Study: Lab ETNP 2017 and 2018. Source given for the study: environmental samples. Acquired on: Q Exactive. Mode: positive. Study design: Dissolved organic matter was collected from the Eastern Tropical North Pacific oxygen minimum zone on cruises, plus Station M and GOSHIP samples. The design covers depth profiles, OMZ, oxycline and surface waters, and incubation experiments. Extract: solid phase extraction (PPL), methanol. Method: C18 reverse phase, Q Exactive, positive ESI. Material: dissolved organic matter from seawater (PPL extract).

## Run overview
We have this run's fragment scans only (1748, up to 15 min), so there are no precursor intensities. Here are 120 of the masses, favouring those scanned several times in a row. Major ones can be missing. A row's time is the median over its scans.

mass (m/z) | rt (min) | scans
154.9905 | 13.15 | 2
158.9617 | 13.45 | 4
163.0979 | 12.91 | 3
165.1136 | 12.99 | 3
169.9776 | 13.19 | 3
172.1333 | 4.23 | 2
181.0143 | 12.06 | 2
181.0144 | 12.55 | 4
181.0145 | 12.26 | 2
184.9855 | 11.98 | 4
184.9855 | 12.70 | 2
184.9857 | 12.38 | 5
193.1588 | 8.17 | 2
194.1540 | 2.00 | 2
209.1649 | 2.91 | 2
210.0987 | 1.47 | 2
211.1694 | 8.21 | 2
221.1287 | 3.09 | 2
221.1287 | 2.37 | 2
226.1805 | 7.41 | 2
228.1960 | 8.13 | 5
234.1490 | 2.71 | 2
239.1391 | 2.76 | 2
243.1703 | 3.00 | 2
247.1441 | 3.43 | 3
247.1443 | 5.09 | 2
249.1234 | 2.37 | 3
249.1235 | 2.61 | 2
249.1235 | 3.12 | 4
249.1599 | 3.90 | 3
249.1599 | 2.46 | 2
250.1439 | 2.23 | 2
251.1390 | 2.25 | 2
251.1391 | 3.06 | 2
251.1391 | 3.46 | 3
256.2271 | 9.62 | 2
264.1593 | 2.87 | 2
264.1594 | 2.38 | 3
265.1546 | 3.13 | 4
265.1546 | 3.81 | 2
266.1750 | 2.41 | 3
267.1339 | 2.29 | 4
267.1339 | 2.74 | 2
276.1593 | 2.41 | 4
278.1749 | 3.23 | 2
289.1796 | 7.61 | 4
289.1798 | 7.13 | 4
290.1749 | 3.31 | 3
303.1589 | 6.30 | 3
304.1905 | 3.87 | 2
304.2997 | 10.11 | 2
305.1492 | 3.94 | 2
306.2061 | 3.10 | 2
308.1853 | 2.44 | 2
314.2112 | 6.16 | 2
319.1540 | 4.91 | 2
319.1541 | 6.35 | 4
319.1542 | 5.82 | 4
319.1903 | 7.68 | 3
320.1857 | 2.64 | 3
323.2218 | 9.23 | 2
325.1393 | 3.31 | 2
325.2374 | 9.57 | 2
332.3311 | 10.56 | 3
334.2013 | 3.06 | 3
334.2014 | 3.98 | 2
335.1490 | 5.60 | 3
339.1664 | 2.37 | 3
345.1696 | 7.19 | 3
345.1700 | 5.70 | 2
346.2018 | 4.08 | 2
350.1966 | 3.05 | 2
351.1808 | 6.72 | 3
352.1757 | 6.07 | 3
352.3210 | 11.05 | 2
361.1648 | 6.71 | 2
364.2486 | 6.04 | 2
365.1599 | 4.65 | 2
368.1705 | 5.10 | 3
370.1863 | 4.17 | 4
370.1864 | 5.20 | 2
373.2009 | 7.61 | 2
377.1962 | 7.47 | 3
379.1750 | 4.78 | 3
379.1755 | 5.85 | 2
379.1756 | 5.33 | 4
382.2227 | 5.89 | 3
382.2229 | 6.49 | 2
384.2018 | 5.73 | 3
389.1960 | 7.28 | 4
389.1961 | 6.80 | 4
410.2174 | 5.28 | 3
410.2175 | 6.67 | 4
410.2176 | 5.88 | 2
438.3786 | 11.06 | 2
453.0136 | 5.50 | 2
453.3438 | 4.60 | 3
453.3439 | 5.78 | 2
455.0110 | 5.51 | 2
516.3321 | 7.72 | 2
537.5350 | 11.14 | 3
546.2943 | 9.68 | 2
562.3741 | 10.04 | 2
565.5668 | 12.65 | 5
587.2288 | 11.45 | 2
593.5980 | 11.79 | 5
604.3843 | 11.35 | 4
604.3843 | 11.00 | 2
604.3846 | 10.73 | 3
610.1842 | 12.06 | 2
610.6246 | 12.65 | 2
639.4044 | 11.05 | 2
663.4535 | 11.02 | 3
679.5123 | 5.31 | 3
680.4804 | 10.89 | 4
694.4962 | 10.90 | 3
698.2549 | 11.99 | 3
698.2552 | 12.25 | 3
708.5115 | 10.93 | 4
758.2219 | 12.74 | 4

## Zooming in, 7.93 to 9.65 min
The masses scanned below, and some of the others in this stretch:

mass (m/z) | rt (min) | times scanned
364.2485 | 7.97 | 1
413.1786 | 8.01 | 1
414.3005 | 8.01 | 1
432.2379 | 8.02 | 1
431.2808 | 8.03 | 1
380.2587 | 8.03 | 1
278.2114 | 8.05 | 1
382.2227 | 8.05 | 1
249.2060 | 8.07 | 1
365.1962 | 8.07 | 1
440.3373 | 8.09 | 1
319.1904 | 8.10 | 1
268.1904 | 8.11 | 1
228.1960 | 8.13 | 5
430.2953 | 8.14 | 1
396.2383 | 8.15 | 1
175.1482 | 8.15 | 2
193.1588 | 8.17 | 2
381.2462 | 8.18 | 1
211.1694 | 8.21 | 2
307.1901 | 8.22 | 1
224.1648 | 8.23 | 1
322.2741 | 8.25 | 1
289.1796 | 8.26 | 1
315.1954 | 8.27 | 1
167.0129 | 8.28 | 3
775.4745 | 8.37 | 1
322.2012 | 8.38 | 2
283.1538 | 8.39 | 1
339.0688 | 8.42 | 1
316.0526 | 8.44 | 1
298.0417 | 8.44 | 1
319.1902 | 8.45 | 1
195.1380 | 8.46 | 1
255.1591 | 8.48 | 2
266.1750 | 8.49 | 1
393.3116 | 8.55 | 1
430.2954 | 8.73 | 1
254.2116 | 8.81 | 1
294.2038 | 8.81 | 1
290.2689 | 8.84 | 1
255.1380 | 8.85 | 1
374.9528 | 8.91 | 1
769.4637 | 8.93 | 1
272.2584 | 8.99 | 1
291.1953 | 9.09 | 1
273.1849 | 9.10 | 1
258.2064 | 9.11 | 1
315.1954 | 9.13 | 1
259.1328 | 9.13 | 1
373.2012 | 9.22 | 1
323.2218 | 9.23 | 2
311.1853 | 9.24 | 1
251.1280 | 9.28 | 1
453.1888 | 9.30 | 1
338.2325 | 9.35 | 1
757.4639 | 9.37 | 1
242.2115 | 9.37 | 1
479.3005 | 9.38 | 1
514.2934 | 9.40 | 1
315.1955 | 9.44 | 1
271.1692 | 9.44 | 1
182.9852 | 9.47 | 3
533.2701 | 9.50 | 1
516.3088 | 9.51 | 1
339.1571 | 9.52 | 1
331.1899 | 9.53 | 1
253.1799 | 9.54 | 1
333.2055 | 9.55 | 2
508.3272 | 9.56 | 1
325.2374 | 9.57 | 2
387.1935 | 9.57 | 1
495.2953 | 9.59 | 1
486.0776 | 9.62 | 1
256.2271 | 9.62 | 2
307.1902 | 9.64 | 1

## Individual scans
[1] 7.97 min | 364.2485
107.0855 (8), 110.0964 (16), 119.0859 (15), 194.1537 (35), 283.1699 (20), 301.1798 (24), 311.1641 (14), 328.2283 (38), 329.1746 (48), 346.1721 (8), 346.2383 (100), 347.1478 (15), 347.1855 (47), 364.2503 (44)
Likely formula C21H33NO4 ([M+H]+, ion C21H34NO4+).
Peak assignments:
  107.0855 C8H11+
  110.0964 C7H12N+
  119.0859 C9H11+
  194.1537 C12H20NO+ loss of C9H14O3
  283.1699 C19H23O2+
  301.1798 C19H25O3+
  346.2383 C21H32NO3+ loss of H2O
  364.2503 precursor
Structure candidates for C21H33NO4 [M+H]+, most likely first:
  Cardiopetalidine, CCN1CC2(C)CCC(O)C34C5CC6CCC(O)(C5C6O)C(O)(CC23)C14, p=0.17
  none of these, p=0.83

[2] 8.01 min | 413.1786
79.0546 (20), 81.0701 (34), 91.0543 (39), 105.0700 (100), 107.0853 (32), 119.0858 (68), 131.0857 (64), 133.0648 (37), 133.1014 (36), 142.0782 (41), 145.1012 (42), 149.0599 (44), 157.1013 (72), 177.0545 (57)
Tentative composition C18H30NaO9+. This ion alone may not settle the call.
Peak assignments:
  79.0546 C6H7+
  81.0701 C6H9+
  91.0543 C7H7+
  105.0700 C8H9+
  107.0853 C8H11+
  119.0858 C9H11+
  131.0857 C10H11+
  133.0648 C9H9O+
  133.1014 C10H13+
  142.0782 C11H10+•
  145.1012 C11H13+
  149.0599 C9H9O2+
  157.1013 C12H13+
  177.0545 C10H9O3+

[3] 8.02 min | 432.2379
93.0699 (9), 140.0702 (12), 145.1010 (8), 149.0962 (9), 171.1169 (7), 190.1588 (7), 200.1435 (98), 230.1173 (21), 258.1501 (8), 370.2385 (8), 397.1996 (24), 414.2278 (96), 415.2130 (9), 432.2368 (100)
The ion is C24H34NO6+.
Peak assignments:
  93.0699 C7H9+
  140.0702 C7H10NO2+
  145.1010 C11H13+
  149.0962 C10H13O+
  171.1169 C13H15+
  190.1588 C13H20N+
  200.1435 C14H18N+
  230.1173 C14H16NO2+
  370.2385 C23H32NO3+ loss of CH2O3
  414.2278 C24H32NO5+ loss of H2O
  432.2368 precursor

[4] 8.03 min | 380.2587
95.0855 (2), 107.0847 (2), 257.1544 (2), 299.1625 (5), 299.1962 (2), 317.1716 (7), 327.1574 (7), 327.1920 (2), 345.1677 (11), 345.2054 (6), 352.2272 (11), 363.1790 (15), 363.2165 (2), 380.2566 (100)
Precursor loses C2H4 to 352.2272. Low-mass fragments fit 95.0855 C7H11+.

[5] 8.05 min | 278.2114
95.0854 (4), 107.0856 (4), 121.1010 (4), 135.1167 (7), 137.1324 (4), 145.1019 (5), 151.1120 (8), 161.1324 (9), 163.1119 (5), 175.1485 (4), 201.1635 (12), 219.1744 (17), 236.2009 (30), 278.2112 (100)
Likely formula C17H27NO2 ([M+H]+, ion C17H28NO2+).
Peak assignments:
  95.0854 C7H11+ loss of C10H17NO2
  107.0856 C8H11+ loss of C9H17NO2
  121.1010 C9H13+ loss of C8H15NO2
  135.1167 C10H15+ loss of C7H13NO2
  137.1324 C10H17+ loss of C7H11NO2
  145.1019 C11H13+ loss of C6H15NO2
  151.1120 C10H15O+ loss of C7H13NO
  161.1324 C12H17+ loss of C5H11NO2
  163.1119 C11H15O+ loss of C6H13NO
  175.1485 C13H19+ loss of C4H9NO2
  201.1635 C15H21+ loss of C2H7NO2
  219.1744 C15H23O+ loss of C2H5NO
  236.2009 C15H26NO+ loss of C2H2O
  278.2112 precursor

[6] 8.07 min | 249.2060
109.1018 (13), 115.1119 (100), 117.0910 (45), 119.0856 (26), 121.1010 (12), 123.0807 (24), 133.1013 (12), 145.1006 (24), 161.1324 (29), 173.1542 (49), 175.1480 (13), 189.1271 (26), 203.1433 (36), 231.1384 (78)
Likely formula C13H28O4 ([M+H]+, ion C13H29O4+).
Peak assignments:
  109.1018 C8H13+
  115.1119 C7H15O+ loss of C6H14O3
  117.0910 C6H13O2+ loss of C7H16O2
  119.0856 C9H11+
  121.1010 C9H13+
  123.0807 C8H11O+
  133.1013 C10H13+
  161.1324 C12H17+
  173.1542 C10H21O2+ loss of C3H8O2

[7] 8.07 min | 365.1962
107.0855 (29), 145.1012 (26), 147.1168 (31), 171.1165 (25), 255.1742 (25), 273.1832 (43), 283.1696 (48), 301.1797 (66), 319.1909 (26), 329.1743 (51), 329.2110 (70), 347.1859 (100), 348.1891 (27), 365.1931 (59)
Precursor loses H2O to 347.1859, 2 H2O to 329.1743, CH2O2 to 319.1909, CH2O2 + H2O to 301.1797. Low-mass fragments fit 171.1165 C13H15+, 147.1168 C11H15+, 145.1012 C11H13+, 107.0855 C8H11+.

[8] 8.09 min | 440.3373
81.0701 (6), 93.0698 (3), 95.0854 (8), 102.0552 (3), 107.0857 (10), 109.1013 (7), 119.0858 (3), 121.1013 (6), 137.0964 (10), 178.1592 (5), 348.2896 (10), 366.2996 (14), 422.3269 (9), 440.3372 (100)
The ion is C25H46NO5+.
Peak assignments:
  81.0701 C6H9+
  93.0698 C7H9+
  95.0854 C7H11+
  102.0552 C4H8NO2+
  107.0857 C8H11+
  109.1013 C8H13+
  119.0858 C9H11+
  121.1013 C9H13+
  137.0964 C9H13O+
  178.1592 C12H20N+
  348.2896 C22H38NO2+ loss of C3H8O3
  366.2996 C22H40NO3+ loss of C3H6O2
  422.3269 C25H44NO4+ loss of H2O
  440.3372 precursor

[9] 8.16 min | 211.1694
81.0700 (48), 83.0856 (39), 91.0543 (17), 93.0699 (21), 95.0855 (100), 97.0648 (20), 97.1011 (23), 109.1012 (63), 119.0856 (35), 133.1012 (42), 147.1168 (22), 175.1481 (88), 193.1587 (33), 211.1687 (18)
Likely the lipid FA 13:1;O (C13H24O3, [M+H-H2O]+).
Peak assignments:
  81.0700 C6H9+ loss of C7H14O2
  83.0856 C6H11+ loss of C7H12O2
  91.0543 C7H7+
  93.0699 C7H9+ loss of C6H14O2
  95.0855 C7H11+ loss of C6H12O2
  97.0648 C6H9O+ loss of C7H14O
  97.1011 C7H13+ loss of C6H10O2
  109.1012 C8H13+ loss of C5H10O2
  133.1012 C10H13+
  147.1168 C11H15+
  175.1481 C13H19+ loss of 2 H2O
  193.1587 C13H21O+ loss of H2O
  211.1687 precursor

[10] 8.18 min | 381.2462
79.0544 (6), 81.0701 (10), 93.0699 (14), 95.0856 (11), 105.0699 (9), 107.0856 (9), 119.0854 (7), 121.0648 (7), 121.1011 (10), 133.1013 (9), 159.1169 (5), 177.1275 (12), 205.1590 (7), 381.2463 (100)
Tentative formulas, best first: C22H37O3S+, score 0.56. If C22H37O3S+: peaks explained: 205.1590 C14H21O+, 177.1275 C12H17O+, 159.1169 C12H15+, 133.1013 C10H13+, 121.1011 C9H13+, 121.0648 C8H9O+, 119.0854 C9H11+, 107.0856 C8H11+, 105.0699 C8H9+, 95.0856 C7H11+, 93.0699 C7H9+, 81.0701 C6H9+, 79.0544 C6H7+.

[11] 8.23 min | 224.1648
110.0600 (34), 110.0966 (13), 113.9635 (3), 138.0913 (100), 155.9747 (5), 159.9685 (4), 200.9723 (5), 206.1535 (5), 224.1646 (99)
The ion is C13H22NO2+. This scan alone may not settle the call.
Peak assignments:
  110.0600 C6H8NO+ loss of C7H14O
  110.0966 C7H12N+ loss of C6H10O2
  138.0913 C8H12NO+ loss of C5H10O
  206.1535 C13H20NO+ loss of H2O
  224.1646 precursor

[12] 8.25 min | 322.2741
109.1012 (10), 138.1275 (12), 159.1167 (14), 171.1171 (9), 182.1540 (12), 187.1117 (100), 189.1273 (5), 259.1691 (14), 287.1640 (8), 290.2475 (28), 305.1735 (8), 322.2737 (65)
Likely formula C20H35NO2 ([M+H]+, ion C20H36NO2+).

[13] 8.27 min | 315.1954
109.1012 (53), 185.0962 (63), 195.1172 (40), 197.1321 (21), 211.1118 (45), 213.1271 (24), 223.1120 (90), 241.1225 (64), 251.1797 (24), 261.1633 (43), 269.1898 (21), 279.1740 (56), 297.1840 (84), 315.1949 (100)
The ion is C20H27O3+.
Peak assignments:
  109.1012 C8H13+
  185.0962 C13H13O+ loss of C7H14O2
  195.1172 C15H15+ loss of C5H12O3
  197.1321 C15H17+ loss of C5H10O3
  211.1118 C15H15O+ loss of C5H12O2
  213.1271 C15H17O+ loss of C5H10O2
  241.1225 C16H17O2+ loss of C4H10O
  251.1797 C19H23+ loss of CH2O2 + H2O
  261.1633 C20H21+ loss of 3 H2O
  269.1898 C19H25O+ loss of CH2O2
  279.1740 C20H23O+ loss of 2 H2O
  297.1840 C20H25O2+ loss of H2O
  315.1949 precursor

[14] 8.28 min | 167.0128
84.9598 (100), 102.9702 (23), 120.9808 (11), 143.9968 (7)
Likely inorganic or metal-containing ion.

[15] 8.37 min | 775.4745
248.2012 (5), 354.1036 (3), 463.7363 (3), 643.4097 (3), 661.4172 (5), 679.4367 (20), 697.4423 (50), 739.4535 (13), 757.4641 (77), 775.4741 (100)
Precursor loses H2O to 757.4641, 2 H2O to 739.4535.

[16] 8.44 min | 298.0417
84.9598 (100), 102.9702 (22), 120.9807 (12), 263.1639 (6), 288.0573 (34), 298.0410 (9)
Likely inorganic or metal-containing ion.

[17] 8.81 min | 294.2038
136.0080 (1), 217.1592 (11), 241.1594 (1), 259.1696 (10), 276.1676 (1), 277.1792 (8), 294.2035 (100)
The ion is C15H29NNaO3+. This ion alone may not settle the call.

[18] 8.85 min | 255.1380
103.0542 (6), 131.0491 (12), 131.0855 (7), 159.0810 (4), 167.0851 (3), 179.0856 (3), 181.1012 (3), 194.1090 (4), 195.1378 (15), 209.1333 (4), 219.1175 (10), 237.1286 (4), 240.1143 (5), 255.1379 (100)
The ion is C17H19O2+.
Peak assignments:
  103.0542 C8H7+ loss of C9H12O2
  131.0491 C9H7O+ loss of C8H12O
  131.0855 C10H11+ loss of C7H8O2
  159.0810 C11H11O+ loss of C6H8O
  167.0851 C13H11+ loss of C4H8O2
  179.0856 C14H11+ loss of C3H8O2
  181.1012 C14H13+ loss of C3H6O2
  194.1090 C15H14+•
  209.1333 C16H17+ loss of CH2O2
  219.1175 C17H15+ loss of 2 H2O
  240.1143 C16H16O2+•
  255.1379 precursor

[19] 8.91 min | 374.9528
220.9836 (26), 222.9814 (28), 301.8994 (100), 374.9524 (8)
Tentative formulas, best first: C16H9BrClN2O2+, score 0.83. Top candidate: [M+H]+ of C16H8BrClN2O2.

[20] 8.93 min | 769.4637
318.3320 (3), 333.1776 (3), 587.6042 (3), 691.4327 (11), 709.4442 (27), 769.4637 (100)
Tentative composition C46H66NaO8+. This scan alone may not settle the call.
Peak assignments:
  691.4327 C44H60NaO5+ loss of C2H6O3
  709.4442 C44H62NaO6+ loss of C2H4O2
  769.4637 precursor

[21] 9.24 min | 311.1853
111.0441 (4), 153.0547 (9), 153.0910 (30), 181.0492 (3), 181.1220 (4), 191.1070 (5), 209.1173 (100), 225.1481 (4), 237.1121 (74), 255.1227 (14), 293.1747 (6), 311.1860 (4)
Likely formula C17H26O5 ([M+H]+, ion C17H27O5+).
Peak assignments:
  153.0547 C8H9O3+ loss of C9H18O2
  153.0910 C9H13O2+ loss of C8H14O3
  191.1070 C12H15O2+ loss of C5H12O3
  209.1173 C12H17O3+ loss of C5H10O2
  225.1481 C13H21O3+ loss of C4H6O2
  237.1121 C13H17O4+ loss of C4H10O
  255.1227 C13H19O5+ loss of C4H8
  293.1747 C17H25O4+ loss of H2O
  311.1860 precursor

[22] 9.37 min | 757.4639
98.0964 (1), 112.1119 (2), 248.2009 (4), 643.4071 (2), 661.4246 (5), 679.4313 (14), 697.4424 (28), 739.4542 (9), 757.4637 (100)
Likely formula C42H64N2O10 ([M+H]+, ion C42H65N2O10+).
Peak assignments:
  112.1119 C7H14N+
  248.2009 C16H26NO+
  679.4313 C40H59N2O7+ loss of C2H6O3
  697.4424 C40H61N2O8+ loss of C2H4O2
  739.4542 C42H63N2O9+ loss of H2O
  757.4637 precursor
Structure candidates for C42H64N2O10 [M+H]+, most likely first:
  CNCCNCC1(O)C2OC(=O)C=C2C2C(CC3(O)C2(C)CCC2C3(O)CC3CC(C(C)C4CCCC4)CCC4C(O)CCC2(C=O)C34OC(C)=O)C1O (in silico), p=0.05
  CNCCNCC1(O)C2OC(=O)C=C2C2C(CC3(OC(C)=O)C2(C)CCC2C3(O)CC3CC(C(C)C4CCCC4)CCC4C(O)CCC2(C=O)C34O)C1O (in silico), p=0.03
  CNCCNCC1(O)C2OC(=O)C=C2C2C(CC3(O)C2(C)CCC2C3(O)CC3CC(C(C)C4CCCC4)CCC4C(OC(C)=O)CCC2(C=O)C34O)C1O (in silico), p=0.03
  none of these, p=0.89

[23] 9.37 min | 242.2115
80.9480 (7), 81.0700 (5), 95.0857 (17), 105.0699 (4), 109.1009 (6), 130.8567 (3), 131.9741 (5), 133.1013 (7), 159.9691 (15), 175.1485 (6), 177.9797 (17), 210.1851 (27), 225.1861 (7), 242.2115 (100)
Likely formula C14H27NO2 ([M+H]+, ion C14H28NO2+).
Peak assignments:
  81.0700 C6H9+ loss of C8H19NO2
  95.0857 C7H11+ loss of C7H17NO2
  105.0699 C8H9+
  109.1009 C8H13+ loss of C6H15NO2
  133.1013 C10H13+
  175.1485 C13H19+
  210.1851 C13H24NO+ loss of CH4O
  242.2115 precursor
Structure candidates for C14H27NO2 [M+H]+, most likely first:
  methyl (Z)-13-aminotridec-8-enoate, COC(=O)CCCCCCC=CCCCCN, p=0.44
  methyl 2-[1-(aminomethyl)-4-tert-butylcyclohexyl]acetate, COC(=O)CC1(CN)CCC(C(C)(C)C)CC1, p=0.05
  none of these, p=0.51

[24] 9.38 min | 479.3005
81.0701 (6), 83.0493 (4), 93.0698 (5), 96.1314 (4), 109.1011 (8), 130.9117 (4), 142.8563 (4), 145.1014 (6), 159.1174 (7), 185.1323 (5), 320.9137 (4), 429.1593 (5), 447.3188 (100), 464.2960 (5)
The ion is C27H43O7+. This scan alone may not settle the call.

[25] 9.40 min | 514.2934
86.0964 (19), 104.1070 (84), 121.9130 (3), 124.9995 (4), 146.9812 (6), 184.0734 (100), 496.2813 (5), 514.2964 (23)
Likely the lipid LPC 18:5 (C26H44NO7P, [M+H]+).
Peak assignments:
  86.0964 C5H12N+
  104.1070 C5H14NO+
  124.9995 C2H6O4P+
  184.0734 C5H15NO4P+
  496.2813 C26H43NO6P+ loss of H2O
  514.2964 precursor

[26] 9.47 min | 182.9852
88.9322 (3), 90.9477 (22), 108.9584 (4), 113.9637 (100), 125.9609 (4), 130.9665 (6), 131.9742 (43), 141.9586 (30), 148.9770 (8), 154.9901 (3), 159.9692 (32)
Likely inorganic or metal-containing ion.

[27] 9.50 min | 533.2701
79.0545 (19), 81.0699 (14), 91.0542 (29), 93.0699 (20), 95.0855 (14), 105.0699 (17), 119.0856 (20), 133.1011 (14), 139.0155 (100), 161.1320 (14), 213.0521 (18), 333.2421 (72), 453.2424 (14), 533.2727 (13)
Low-mass fragments fit 161.1320 C12H17+, 133.1011 C10H13+, 119.0856 C9H11+, 105.0699 C8H9+, 95.0855 C7H11+, 93.0699 C7H9+, 91.0542 C7H7+, 81.0699 C6H9+, 79.0545 C6H7+. Tentative formulas, best first: C26H46O7PS+, score 0.11.

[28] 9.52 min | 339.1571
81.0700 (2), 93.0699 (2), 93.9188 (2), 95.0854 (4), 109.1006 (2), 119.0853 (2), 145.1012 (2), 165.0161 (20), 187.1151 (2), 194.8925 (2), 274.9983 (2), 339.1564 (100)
The ion is C19H24NaO4+. This ion alone may not settle the call.
Peak assignments:
  81.0700 C6H9+
  93.0699 C7H9+
  95.0854 C7H11+
  109.1006 C8H13+
  119.0853 C9H11+
  145.1012 C11H13+ loss of C8H11NaO4
  165.0161 C6H6NaO4+ loss of C13H18
  339.1564 precursor

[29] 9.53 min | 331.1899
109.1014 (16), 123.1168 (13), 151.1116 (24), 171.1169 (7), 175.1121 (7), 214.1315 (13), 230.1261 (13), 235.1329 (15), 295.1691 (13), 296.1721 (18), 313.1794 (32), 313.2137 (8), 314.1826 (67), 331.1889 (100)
The ion is C20H27O4+.
Peak assignments:
  109.1014 C8H13+
  123.1168 C9H15+
  151.1116 C10H15O+ loss of C10H12O3
  171.1169 C13H15+ loss of C7H12O4
  175.1121 C12H15O+ loss of C8H12O3
  235.1329 C14H19O3+ loss of C6H8O
  295.1691 C20H23O2+ loss of 2 H2O
  313.1794 C20H25O3+ loss of H2O
  331.1889 precursor

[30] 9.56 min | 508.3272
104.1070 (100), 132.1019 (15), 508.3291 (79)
Tentative composition C28H46NO7+.
Peak assignments:
  104.1070 C5H14NO+
  132.1019 C6H14NO2+
  508.3291 precursor

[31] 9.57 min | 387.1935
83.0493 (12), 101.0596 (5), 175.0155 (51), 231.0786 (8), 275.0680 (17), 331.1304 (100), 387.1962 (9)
Tentative composition C21H27N2O5+.

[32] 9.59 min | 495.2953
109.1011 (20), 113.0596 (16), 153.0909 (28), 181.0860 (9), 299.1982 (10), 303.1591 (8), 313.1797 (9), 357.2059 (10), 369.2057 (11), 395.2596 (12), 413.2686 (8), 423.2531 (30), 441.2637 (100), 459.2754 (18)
The ion is C27H43O8+.
Peak assignments:
  109.1011 C8H13+
  113.0596 C6H9O2+
  153.0909 C9H13O2+
  181.0860 C10H13O3+
  303.1591 C18H23O4+ loss of C9H20O4
  413.2686 C26H37O4+
  423.2531 C27H35O4+
  441.2637 C27H37O5+ loss of 3 H2O
  459.2754 C27H39O6+ loss of 2 H2O

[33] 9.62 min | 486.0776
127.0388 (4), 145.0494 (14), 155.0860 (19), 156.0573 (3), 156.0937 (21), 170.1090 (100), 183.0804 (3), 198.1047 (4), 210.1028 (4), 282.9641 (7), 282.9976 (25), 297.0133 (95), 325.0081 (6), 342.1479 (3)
Precursor loses C8H13NO5 to 282.9976. Low-mass fragments fit 155.0860 C12H11+, 145.0494 C6H9O4+.

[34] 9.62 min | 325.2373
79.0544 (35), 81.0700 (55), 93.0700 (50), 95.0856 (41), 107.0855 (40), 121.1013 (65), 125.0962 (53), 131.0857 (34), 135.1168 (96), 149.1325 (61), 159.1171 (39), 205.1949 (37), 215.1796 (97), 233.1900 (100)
Likely the lipid MG 16:3 (C19H32O4, [M+H]+).
Peak assignments:
  79.0544 C6H7+
  81.0700 C6H9+
  93.0700 C7H9+
  95.0856 C7H11+
  107.0855 C8H11+
  121.1013 C9H13+
  125.0962 C8H13O+
  131.0857 C10H11+
  135.1168 C10H15+ loss of C9H18O4
  149.1325 C11H17+ loss of C8H16O4
  159.1171 C12H15+
  205.1949 C15H25+ loss of C4H8O4
  215.1796 C16H23+
  233.1900 C16H25O+ loss of C3H8O3

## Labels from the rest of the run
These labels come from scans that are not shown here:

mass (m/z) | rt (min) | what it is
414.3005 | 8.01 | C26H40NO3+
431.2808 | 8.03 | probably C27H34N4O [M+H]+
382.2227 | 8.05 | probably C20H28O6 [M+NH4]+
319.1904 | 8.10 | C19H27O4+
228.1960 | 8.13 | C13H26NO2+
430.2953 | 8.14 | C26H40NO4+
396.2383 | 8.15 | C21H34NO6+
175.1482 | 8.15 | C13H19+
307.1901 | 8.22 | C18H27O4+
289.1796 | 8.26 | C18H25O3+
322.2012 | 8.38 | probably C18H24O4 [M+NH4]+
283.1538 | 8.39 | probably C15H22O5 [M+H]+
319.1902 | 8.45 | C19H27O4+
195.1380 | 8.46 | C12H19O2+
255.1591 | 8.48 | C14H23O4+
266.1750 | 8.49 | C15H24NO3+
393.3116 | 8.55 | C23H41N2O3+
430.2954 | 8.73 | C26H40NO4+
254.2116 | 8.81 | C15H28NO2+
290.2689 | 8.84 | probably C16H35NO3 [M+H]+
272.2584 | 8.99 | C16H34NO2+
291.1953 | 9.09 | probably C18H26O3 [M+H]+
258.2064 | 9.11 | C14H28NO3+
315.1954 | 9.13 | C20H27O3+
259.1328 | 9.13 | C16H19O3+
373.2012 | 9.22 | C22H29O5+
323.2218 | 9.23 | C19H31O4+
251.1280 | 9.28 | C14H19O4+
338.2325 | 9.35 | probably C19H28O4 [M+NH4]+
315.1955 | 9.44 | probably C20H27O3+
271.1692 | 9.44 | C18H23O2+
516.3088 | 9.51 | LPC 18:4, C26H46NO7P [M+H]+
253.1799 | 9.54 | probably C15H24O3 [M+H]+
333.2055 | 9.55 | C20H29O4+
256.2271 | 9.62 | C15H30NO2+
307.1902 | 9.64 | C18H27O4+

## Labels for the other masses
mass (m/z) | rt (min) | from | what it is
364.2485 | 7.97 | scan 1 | probably C21H33NO4 [M+H]+
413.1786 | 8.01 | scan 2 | tentatively C18H30NaO9+
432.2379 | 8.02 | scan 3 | C24H34NO6+
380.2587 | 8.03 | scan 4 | unknown
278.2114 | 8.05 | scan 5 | probably C17H27NO2 [M+H]+
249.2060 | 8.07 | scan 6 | probably C13H28O4 [M+H]+
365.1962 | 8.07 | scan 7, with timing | probably [M+H]+ of the molecule that gives 382.2227 (C20H28O6)
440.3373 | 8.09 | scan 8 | C25H46NO5+
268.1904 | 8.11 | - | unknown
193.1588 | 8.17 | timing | probably [M+H-2H2O]+ of the molecule that gives 211.1694 (likely FA 13:1;O)
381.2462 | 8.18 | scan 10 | unknown
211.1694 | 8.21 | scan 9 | likely FA 13:1;O, C13H24O3 [M+H-H2O]+
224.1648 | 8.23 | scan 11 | probably C13H22NO2+
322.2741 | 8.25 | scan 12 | probably C20H35NO2 [M+H]+
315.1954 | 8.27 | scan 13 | C20H27O3+
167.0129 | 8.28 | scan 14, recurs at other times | probably an inorganic or metal-containing ion (perhaps background, or a peak's tail)
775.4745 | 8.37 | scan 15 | unknown
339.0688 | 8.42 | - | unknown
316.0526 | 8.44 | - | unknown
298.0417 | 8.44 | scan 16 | probably an inorganic or metal-containing ion
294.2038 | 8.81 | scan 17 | probably C15H29NNaO3+
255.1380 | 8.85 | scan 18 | C17H19O2+
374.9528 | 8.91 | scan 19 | unknown
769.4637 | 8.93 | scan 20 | tentatively C46H66NaO8+
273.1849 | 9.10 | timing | probably [M+H-H2O]+ of the molecule that gives 291.1953 (C18H26O3)
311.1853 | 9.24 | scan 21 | probably C17H26O5 [M+H]+
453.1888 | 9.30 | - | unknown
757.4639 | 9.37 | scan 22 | probably C42H64N2O10 [M+H]+
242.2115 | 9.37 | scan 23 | probably C14H27NO2 [M+H]+
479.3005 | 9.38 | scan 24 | probably C27H43O7+
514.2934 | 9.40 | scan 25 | likely LPC 18:5, C26H44NO7P [M+H]+
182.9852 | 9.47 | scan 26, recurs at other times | probably an inorganic or metal-containing ion (perhaps background, or a peak's tail)
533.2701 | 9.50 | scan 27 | unknown
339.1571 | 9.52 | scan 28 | probably C19H24NaO4+
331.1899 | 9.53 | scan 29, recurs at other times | C20H27O4+ (perhaps background, or a peak's tail)
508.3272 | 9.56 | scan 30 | tentatively C28H46NO7+
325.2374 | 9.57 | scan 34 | likely MG 16:3, C19H32O4 [M+H]+
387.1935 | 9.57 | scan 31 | tentatively C21H27N2O5+
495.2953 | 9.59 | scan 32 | C27H43O8+
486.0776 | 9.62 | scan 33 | unknown

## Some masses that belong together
- At 8.05 min, 2 masses probably come from one molecule, C20H28O6: 382.2227 [M+NH4]+ and 365.1962 [M+H]+.
- At 8.21 min, 2 masses probably come from one molecule, likely FA 13:1;O (C13H24O3): 211.1694 [M+H-H2O]+ and 193.1588 [M+H-2H2O]+.
- At 9.09 min, 2 masses probably come from one molecule, C18H26O3: 291.1953 [M+H]+ and 273.1849 [M+H-H2O]+.